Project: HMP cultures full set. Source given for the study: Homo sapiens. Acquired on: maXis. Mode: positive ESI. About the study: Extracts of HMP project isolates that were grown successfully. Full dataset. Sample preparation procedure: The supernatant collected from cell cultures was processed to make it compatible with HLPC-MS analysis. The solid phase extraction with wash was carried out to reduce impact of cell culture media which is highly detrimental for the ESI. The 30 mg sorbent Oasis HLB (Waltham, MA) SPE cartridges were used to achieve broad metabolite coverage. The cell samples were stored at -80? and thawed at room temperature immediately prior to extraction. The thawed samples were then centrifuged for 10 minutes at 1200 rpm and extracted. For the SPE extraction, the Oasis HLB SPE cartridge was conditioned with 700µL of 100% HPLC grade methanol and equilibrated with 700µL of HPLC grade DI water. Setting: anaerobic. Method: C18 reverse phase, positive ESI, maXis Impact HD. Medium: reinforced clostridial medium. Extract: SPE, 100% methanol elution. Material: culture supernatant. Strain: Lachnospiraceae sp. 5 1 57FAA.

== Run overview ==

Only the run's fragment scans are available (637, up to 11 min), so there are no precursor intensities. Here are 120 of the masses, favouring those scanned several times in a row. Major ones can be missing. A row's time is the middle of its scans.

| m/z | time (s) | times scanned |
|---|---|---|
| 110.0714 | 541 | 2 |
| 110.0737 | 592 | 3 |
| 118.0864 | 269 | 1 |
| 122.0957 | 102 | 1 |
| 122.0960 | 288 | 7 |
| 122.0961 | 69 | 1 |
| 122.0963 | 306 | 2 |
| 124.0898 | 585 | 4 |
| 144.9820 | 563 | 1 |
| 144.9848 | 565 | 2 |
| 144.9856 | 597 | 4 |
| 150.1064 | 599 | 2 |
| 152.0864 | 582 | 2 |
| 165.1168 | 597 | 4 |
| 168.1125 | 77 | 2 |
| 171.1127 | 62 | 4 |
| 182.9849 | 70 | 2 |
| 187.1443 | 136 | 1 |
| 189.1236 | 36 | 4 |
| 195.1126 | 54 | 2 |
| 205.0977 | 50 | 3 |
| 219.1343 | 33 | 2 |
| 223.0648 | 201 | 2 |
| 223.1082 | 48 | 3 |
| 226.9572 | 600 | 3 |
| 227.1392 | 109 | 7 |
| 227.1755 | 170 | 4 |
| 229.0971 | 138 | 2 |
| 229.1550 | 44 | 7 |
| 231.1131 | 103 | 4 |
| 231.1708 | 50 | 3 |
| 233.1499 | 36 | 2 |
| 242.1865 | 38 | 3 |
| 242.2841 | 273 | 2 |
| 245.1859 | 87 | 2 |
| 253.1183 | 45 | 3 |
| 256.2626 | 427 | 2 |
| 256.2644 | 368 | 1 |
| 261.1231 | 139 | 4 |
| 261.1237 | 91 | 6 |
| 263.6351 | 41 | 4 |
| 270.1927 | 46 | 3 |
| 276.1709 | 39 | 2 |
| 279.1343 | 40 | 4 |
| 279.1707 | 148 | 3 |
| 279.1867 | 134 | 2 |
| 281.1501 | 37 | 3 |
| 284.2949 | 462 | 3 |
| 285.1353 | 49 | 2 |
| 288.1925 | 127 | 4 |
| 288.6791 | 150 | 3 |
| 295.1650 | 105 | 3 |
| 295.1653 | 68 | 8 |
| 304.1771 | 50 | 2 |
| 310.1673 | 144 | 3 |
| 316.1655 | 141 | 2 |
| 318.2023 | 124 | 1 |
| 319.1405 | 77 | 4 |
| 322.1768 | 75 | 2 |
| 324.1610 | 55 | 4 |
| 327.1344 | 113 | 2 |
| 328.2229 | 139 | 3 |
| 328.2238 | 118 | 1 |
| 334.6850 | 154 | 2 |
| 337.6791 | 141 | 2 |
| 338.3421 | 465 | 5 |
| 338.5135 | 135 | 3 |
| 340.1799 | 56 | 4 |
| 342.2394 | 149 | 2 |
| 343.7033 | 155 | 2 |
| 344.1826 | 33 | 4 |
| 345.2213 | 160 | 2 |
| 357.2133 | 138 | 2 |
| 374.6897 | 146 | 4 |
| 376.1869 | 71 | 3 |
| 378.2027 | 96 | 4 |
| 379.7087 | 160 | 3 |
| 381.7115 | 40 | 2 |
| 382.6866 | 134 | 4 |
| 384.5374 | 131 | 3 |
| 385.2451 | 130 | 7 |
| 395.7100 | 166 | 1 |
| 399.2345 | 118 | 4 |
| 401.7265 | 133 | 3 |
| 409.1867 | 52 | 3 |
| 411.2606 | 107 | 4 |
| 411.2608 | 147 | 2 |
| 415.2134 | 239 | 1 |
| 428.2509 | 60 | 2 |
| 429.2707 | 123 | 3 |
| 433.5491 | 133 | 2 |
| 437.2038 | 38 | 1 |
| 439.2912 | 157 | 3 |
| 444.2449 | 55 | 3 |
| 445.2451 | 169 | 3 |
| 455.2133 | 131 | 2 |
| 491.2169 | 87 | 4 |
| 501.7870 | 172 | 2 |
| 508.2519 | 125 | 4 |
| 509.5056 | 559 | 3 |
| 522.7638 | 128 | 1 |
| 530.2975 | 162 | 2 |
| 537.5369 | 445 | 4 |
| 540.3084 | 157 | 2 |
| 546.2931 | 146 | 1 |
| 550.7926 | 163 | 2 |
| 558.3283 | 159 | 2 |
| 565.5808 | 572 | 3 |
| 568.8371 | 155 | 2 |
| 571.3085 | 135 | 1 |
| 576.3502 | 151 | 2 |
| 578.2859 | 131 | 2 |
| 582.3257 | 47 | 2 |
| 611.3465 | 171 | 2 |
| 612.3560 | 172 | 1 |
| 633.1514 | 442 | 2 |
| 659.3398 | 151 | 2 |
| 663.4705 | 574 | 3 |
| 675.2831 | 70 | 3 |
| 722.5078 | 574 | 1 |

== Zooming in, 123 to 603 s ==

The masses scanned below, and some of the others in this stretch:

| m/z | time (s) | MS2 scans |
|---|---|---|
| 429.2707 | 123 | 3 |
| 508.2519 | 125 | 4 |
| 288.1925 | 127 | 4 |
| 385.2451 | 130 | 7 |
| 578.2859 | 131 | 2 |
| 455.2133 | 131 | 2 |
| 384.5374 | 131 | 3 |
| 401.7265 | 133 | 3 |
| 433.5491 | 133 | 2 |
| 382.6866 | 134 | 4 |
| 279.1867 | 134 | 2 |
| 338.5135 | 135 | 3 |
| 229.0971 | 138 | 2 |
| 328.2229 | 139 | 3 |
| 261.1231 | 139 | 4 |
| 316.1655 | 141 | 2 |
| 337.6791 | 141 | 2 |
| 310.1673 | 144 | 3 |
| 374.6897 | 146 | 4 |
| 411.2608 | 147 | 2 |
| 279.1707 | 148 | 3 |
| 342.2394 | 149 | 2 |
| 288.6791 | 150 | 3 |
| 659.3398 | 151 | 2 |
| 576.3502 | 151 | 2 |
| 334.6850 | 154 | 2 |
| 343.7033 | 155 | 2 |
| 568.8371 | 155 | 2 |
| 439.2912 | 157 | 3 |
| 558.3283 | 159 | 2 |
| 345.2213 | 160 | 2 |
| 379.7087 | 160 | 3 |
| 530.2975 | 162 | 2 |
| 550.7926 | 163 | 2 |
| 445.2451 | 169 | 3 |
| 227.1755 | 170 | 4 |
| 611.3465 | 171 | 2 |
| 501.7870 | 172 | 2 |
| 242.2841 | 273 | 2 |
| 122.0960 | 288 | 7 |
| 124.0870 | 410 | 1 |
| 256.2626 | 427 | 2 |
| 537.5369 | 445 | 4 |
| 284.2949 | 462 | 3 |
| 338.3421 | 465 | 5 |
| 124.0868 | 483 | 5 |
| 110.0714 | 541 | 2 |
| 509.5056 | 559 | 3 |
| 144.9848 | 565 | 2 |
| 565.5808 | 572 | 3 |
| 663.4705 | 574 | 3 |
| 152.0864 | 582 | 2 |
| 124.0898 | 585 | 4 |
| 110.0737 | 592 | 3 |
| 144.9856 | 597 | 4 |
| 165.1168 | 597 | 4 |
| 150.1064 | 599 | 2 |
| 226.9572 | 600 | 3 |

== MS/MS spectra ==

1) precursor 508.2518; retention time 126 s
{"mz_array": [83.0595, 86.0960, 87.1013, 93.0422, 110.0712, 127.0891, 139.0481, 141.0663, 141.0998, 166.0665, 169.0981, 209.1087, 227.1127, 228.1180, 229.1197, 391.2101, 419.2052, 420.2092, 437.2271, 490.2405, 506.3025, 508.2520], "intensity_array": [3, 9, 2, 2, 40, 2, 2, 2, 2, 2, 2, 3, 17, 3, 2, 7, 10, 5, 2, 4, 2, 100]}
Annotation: Assigned ions: 419.2052 C19H27N6O5+, 110.0712 C5H8N3+. C22H34N7O7+; most likely C22H33N7O7 as [M+H]+. No structure assigned. Estimated probability 0.85. Likely class: Polypeptides.
Chance of each structure for C22H33N7O7 [M+H]+: 12% CC(C)CC(NC(=O)CNC(=O)C1CCC(=O)N1)C(=O)NC(Cc1cnc[nH]1)C(=O)NC(C)C(=O)O (in silico) | 7% CCC(C)C(NC(=O)CNC(=O)C1CCC(=O)N1)C(=O)NC(Cc1cnc[nH]1)C(=O)NC(C)C(=O)O (in silico) | 81% other

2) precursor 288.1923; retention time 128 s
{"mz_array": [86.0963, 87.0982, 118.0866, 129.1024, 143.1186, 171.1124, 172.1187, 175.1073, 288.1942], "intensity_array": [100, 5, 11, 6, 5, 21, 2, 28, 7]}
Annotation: Assigned product ions: 175.1073 C7H15N2O3+, 171.1124 C8H15N2O2+, 143.1186 C7H15N2O+, 129.1024 C6H13N2O+, 118.0866 C5H12NO2+, 86.0963 C5H12N+. [M+H]+ of C13H25N3O4; a weak lead is Ile-Gly-Val, CCC(C)C(N)C(=O)NCC(=O)NC(C(=O)O)C(C)C or something close to it. Estimated probability 0.56. Likely class: Polypeptides.

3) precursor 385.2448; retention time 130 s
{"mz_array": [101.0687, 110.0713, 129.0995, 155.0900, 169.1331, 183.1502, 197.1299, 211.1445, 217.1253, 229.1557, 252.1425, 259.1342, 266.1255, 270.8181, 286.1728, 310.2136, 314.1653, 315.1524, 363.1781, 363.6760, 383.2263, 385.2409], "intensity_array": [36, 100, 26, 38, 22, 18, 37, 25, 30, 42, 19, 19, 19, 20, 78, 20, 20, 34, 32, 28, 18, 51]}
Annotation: Losses from the precursor: C2H5NO2 to 310.2136. The ion is C18H33N4O5+. A better scan would help confirm this.

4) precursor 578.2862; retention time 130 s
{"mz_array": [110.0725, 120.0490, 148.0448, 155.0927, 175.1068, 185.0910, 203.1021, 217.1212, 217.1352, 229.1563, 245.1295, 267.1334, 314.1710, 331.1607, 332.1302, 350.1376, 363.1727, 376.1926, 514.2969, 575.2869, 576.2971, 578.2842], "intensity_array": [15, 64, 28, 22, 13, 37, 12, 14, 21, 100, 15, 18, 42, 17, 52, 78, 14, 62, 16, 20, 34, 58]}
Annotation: Assigned product ions: 376.1926 C21H30NO3S+, 350.1376 C13H24N3O6S+, 314.1710 C14H24N3O5+. C24H44N5O9S+; most likely C24H43N5O9S as [M+H]+. No structure assigned. Estimated probability 0.81.
Chance of each structure for C24H43N5O9S [M+H]+: 7% CC(C)CC(NC(=O)C1CCCN1C(=O)C(CCS(C)=O)NC(=O)C(NC(=O)C(N)C(C)O)C(C)O)C(=O)O (in silico) | 3% CCC(C)C(NC(=O)C1CCCN1C(=O)C(CCS(C)=O)NC(=O)C(NC(=O)C(N)C(C)O)C(C)O)C(=O)O (in silico) | 90% other

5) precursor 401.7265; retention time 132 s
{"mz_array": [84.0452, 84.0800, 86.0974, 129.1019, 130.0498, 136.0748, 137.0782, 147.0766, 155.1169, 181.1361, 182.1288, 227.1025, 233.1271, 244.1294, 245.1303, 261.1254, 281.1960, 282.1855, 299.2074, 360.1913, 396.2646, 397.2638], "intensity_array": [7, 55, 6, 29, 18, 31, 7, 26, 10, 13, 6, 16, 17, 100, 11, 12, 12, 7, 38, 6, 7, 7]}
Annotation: By mass alone: 130.0498 C5H8NO3+, 86.0974 C5H12N+, 84.0800 C5H10N+, 84.0452 C4H6NO+. Often a marker: 84.0800 (lysine or pipecolate immonium); isomers are possible. No confident formula. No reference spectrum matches.

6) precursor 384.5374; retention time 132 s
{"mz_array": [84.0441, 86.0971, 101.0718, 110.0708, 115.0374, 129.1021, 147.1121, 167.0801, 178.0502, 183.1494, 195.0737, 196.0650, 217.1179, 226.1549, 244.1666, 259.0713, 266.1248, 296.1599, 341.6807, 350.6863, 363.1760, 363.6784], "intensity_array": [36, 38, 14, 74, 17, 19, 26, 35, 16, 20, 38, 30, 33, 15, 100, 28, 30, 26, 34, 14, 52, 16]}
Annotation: By mass alone: 147.1121 C6H15N2O2+, 101.0718 C4H9N2O+, 86.0971 C5H12N+, 84.0441 C4H6NO+. Often a marker: 86.0971 (leucine or isoleucine immonium), 84.0441 (glutamate or glutamine fragment); isomers are possible. No confident formula. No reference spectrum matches.

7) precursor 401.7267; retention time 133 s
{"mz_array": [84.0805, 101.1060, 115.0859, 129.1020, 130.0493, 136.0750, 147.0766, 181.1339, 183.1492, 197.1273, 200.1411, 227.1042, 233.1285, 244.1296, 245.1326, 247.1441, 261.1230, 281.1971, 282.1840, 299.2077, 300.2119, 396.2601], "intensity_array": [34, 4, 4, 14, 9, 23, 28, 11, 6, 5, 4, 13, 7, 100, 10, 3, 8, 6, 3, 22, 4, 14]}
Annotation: By mass alone: 130.0493 C5H8NO3+, 84.0805 C5H10N+. Often a marker: 84.0805 (lysine or pipecolate immonium); isomers are possible. No confident formula. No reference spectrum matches.

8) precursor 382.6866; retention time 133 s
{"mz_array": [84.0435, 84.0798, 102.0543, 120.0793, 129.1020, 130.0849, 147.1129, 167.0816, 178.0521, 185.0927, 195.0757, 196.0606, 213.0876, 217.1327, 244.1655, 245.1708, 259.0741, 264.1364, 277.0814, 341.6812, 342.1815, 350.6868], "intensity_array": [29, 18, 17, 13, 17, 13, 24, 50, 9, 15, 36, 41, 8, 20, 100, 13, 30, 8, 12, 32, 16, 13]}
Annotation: By mass alone: 102.0543 C4H8NO2+, 84.0798 C5H10N+. Often a marker: 84.0798 (lysine or pipecolate immonium); isomers are possible. No confident formula. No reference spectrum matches.

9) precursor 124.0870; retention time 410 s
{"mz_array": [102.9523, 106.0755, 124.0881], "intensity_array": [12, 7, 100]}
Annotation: Ion formula probably C6H10N3+. A better scan would help confirm this.

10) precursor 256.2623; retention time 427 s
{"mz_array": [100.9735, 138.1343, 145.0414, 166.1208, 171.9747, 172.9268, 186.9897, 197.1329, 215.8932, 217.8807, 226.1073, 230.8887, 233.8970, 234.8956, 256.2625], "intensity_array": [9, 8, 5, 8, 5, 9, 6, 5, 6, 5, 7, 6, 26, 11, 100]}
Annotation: Ion formula probably C16H34NO+. A better scan would help confirm this.

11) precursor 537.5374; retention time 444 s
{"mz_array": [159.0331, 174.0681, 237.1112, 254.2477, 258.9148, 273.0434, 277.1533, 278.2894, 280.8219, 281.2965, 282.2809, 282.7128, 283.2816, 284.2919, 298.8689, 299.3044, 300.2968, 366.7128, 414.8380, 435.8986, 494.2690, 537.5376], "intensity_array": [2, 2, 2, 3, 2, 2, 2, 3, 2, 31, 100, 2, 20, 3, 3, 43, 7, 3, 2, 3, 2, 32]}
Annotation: Peaks explained: 299.3044 C18H39N2O+, 282.2809 C18H36NO+, 281.2965 C18H37N2+. [M+H]+ of C34H68N2O2; a weak lead is N-[2-(hexadecanoylamino)ethyl]hexadecanamide, CCCCCCCCCCCCCCCC(=O)NCCNC(=O)CCCCCCCCCCCCCCC or something close to it. Estimated probability 0.65. Likely class: Fatty Acyls.

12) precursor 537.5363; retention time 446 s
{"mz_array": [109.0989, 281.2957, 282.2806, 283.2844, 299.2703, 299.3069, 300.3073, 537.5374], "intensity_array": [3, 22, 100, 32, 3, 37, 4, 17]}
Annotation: [M+H]+ of C34H68N2O2; a weak lead is N-[2-(hexadecanoylamino)ethyl]hexadecanamide, CCCCCCCCCCCCCCCC(=O)NCCNC(=O)CCCCCCCCCCCCCCC or something close to it. Estimated probability 0.67. Likely class: Fatty Acyls.

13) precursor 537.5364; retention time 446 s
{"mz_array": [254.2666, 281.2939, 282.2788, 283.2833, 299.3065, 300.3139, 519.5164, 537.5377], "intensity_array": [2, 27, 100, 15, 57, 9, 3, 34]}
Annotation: Assigned product ions: 299.3065 C18H39N2O+, 282.2788 C18H36NO+, 281.2939 C18H37N2+. [M+H]+ of C34H68N2O2; a weak lead is N-[2-(hexadecanoylamino)ethyl]hexadecanamide, CCCCCCCCCCCCCCCC(=O)NCCNC(=O)CCCCCCCCCCCCCCC or something close to it. Estimated probability 0.67. Likely class: Fatty Acyls.

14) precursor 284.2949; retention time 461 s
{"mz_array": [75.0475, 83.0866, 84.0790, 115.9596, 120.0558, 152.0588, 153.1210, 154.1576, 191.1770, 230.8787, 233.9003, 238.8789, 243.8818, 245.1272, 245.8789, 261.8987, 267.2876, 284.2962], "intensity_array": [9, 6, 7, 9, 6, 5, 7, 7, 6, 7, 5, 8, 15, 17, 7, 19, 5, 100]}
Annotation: Peaks explained: 154.1576 C10H20N+, 83.0866 C6H11+. Ion formula probably C18H38NO+.

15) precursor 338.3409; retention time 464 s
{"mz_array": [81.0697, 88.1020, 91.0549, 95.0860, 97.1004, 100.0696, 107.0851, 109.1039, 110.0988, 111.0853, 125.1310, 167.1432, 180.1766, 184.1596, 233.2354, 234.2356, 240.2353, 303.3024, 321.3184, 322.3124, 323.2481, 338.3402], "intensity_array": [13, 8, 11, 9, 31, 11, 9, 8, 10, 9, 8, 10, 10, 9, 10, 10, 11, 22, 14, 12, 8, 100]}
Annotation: Losses from the precursor: H2O + NH3 to 303.3024. Ion formula probably C22H44NO+.

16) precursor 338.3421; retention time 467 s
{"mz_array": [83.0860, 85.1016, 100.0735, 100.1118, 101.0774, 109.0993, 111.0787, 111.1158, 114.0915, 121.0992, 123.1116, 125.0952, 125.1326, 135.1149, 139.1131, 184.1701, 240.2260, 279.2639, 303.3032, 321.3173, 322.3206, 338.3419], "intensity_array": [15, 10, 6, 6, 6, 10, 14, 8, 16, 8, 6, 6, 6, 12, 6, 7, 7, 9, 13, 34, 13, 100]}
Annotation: Losses from the precursor: H2O + NH3 to 303.3032. A weak lead: FA 22:1 amide, C22H43NO, [M+H]+. Estimated probability 0.52.

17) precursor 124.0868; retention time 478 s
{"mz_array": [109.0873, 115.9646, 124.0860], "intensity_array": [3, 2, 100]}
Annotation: Ion formula probably C6H10N3+.

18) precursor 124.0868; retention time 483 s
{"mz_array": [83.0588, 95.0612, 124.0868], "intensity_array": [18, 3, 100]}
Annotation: The ion is C6H10N3+. A better scan would help confirm this.

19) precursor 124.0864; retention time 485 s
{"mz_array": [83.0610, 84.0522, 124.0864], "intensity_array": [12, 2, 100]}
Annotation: The ion is C6H10N3+. A better scan would help confirm this. Estimated probability 0.98.

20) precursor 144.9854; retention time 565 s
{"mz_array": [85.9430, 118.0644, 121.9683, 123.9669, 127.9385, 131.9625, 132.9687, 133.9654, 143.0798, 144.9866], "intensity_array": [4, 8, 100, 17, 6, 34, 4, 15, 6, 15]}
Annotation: Likely inorganic or metal-containing ion. A better scan would help confirm this. Estimated probability 0.59.

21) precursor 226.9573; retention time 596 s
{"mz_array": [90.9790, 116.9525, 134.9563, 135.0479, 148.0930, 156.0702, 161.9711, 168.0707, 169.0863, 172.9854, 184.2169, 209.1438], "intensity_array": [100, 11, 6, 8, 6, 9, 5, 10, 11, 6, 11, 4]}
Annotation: Likely inorganic or metal-containing ion. A better scan would help confirm this. Estimated probability 0.76.

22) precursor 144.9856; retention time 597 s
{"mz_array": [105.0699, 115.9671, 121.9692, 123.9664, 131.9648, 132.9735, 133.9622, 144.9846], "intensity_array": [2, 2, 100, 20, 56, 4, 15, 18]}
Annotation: Likely inorganic or metal-containing ion. A better scan would help confirm this. Estimated probability 0.71.

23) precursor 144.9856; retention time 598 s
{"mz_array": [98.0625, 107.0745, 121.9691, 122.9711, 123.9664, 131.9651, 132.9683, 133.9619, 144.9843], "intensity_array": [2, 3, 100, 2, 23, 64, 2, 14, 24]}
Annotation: Likely inorganic or metal-containing ion. A better scan would help confirm this. Estimated probability 0.76.

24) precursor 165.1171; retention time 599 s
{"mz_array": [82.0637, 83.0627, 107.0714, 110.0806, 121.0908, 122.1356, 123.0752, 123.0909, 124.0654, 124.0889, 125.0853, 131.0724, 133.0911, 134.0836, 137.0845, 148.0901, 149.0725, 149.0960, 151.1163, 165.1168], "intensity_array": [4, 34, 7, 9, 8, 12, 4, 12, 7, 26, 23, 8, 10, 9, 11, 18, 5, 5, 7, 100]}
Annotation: Possibly a dimer of the ion at 83.0627. Losses from the precursor: NH3 to 148.0901, C2H4 to 137.0845, CH4O to 133.0911. No confident formula. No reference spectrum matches.

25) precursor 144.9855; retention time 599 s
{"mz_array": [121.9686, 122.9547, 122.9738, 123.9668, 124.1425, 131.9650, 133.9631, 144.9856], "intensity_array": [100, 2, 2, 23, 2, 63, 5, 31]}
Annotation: Likely inorganic or metal-containing ion. Estimated probability 0.80.

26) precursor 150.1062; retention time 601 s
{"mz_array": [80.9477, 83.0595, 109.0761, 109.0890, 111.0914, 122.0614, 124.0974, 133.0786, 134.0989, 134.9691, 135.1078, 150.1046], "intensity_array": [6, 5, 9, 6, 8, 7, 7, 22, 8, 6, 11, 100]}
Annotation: Losses from the precursor: NH3 to 133.0786. No confident formula. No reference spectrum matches.

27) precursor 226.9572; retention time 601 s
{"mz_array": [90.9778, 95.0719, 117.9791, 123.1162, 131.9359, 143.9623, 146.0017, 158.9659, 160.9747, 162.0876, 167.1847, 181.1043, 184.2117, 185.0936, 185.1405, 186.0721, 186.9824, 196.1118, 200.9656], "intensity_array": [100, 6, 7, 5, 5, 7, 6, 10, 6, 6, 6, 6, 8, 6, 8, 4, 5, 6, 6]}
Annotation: Ion formula probably C4H5Cl2N4OS+. A better scan would help confirm this. Much of the strong signal is not assigned to this ion.

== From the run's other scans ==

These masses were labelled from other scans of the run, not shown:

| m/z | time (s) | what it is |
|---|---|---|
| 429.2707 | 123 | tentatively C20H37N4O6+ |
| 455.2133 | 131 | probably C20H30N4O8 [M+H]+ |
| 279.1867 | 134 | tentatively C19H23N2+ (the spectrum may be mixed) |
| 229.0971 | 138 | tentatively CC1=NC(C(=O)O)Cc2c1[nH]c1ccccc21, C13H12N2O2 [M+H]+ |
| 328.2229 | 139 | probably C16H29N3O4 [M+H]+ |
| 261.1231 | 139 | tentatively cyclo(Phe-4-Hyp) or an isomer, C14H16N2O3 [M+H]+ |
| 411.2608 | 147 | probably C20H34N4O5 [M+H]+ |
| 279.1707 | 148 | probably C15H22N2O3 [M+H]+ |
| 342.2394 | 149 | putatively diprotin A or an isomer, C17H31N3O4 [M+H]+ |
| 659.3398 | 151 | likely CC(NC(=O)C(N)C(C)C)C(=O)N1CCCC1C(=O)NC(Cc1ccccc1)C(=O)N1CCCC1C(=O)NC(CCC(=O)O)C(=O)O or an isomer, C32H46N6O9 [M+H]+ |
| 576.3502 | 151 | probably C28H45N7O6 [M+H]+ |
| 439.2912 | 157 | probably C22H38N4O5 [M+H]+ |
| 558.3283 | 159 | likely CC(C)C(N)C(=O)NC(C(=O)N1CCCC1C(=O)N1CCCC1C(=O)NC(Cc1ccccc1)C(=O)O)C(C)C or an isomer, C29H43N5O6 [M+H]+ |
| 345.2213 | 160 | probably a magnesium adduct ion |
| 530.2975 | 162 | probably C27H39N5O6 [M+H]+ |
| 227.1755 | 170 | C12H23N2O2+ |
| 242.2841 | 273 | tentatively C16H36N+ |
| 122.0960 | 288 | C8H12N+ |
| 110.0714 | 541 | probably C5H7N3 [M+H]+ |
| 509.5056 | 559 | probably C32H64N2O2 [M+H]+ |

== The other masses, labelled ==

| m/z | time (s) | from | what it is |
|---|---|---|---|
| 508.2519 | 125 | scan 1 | probably C22H33N7O7 [M+H]+ |
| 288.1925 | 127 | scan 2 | tentatively Ile-Gly-Val or an isomer, C13H25N3O4 [M+H]+ |
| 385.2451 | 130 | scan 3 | probably C18H33N4O5+ |
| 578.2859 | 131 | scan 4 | probably C24H43N5O9S [M+H]+ |
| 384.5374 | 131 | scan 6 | unlabelled |
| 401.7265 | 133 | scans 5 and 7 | unlabelled |
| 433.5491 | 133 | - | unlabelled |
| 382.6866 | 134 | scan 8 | unlabelled |
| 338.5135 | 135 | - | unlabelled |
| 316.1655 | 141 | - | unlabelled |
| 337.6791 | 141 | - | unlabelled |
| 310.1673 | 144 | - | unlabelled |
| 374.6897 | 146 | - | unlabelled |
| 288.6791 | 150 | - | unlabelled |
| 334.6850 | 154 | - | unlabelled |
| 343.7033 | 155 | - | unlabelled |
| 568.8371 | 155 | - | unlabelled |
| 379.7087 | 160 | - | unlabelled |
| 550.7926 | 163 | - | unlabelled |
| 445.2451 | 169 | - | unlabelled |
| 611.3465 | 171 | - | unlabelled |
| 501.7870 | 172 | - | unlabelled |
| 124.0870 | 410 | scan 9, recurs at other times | tentatively C6H10N3+ (perhaps background, or a peak's tail) |
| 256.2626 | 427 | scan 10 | tentatively C16H34NO+ |
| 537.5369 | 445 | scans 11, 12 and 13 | tentatively N-[2-(hexadecanoylamino)ethyl]hexadecanamide or an isomer, C34H68N2O2 [M+H]+, usually a lab contaminant |
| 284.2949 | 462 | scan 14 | tentatively C18H38NO+ |
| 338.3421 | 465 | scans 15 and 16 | tentatively FA 22:1 amide, C22H43NO [M+H]+, usually a lab contaminant |
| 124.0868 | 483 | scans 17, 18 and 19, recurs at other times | tentatively C6H10N3+ (perhaps background, or a peak's tail) |
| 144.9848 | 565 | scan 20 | probably an inorganic or metal-containing ion |
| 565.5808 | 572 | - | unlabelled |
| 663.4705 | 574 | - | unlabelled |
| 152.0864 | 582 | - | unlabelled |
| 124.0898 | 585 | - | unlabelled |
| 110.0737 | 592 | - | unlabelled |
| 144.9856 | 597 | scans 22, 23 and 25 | probably an inorganic or metal-containing ion |
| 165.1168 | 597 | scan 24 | unlabelled |
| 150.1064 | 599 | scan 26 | unlabelled |
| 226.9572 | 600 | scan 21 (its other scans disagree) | probably an inorganic or metal-containing ion |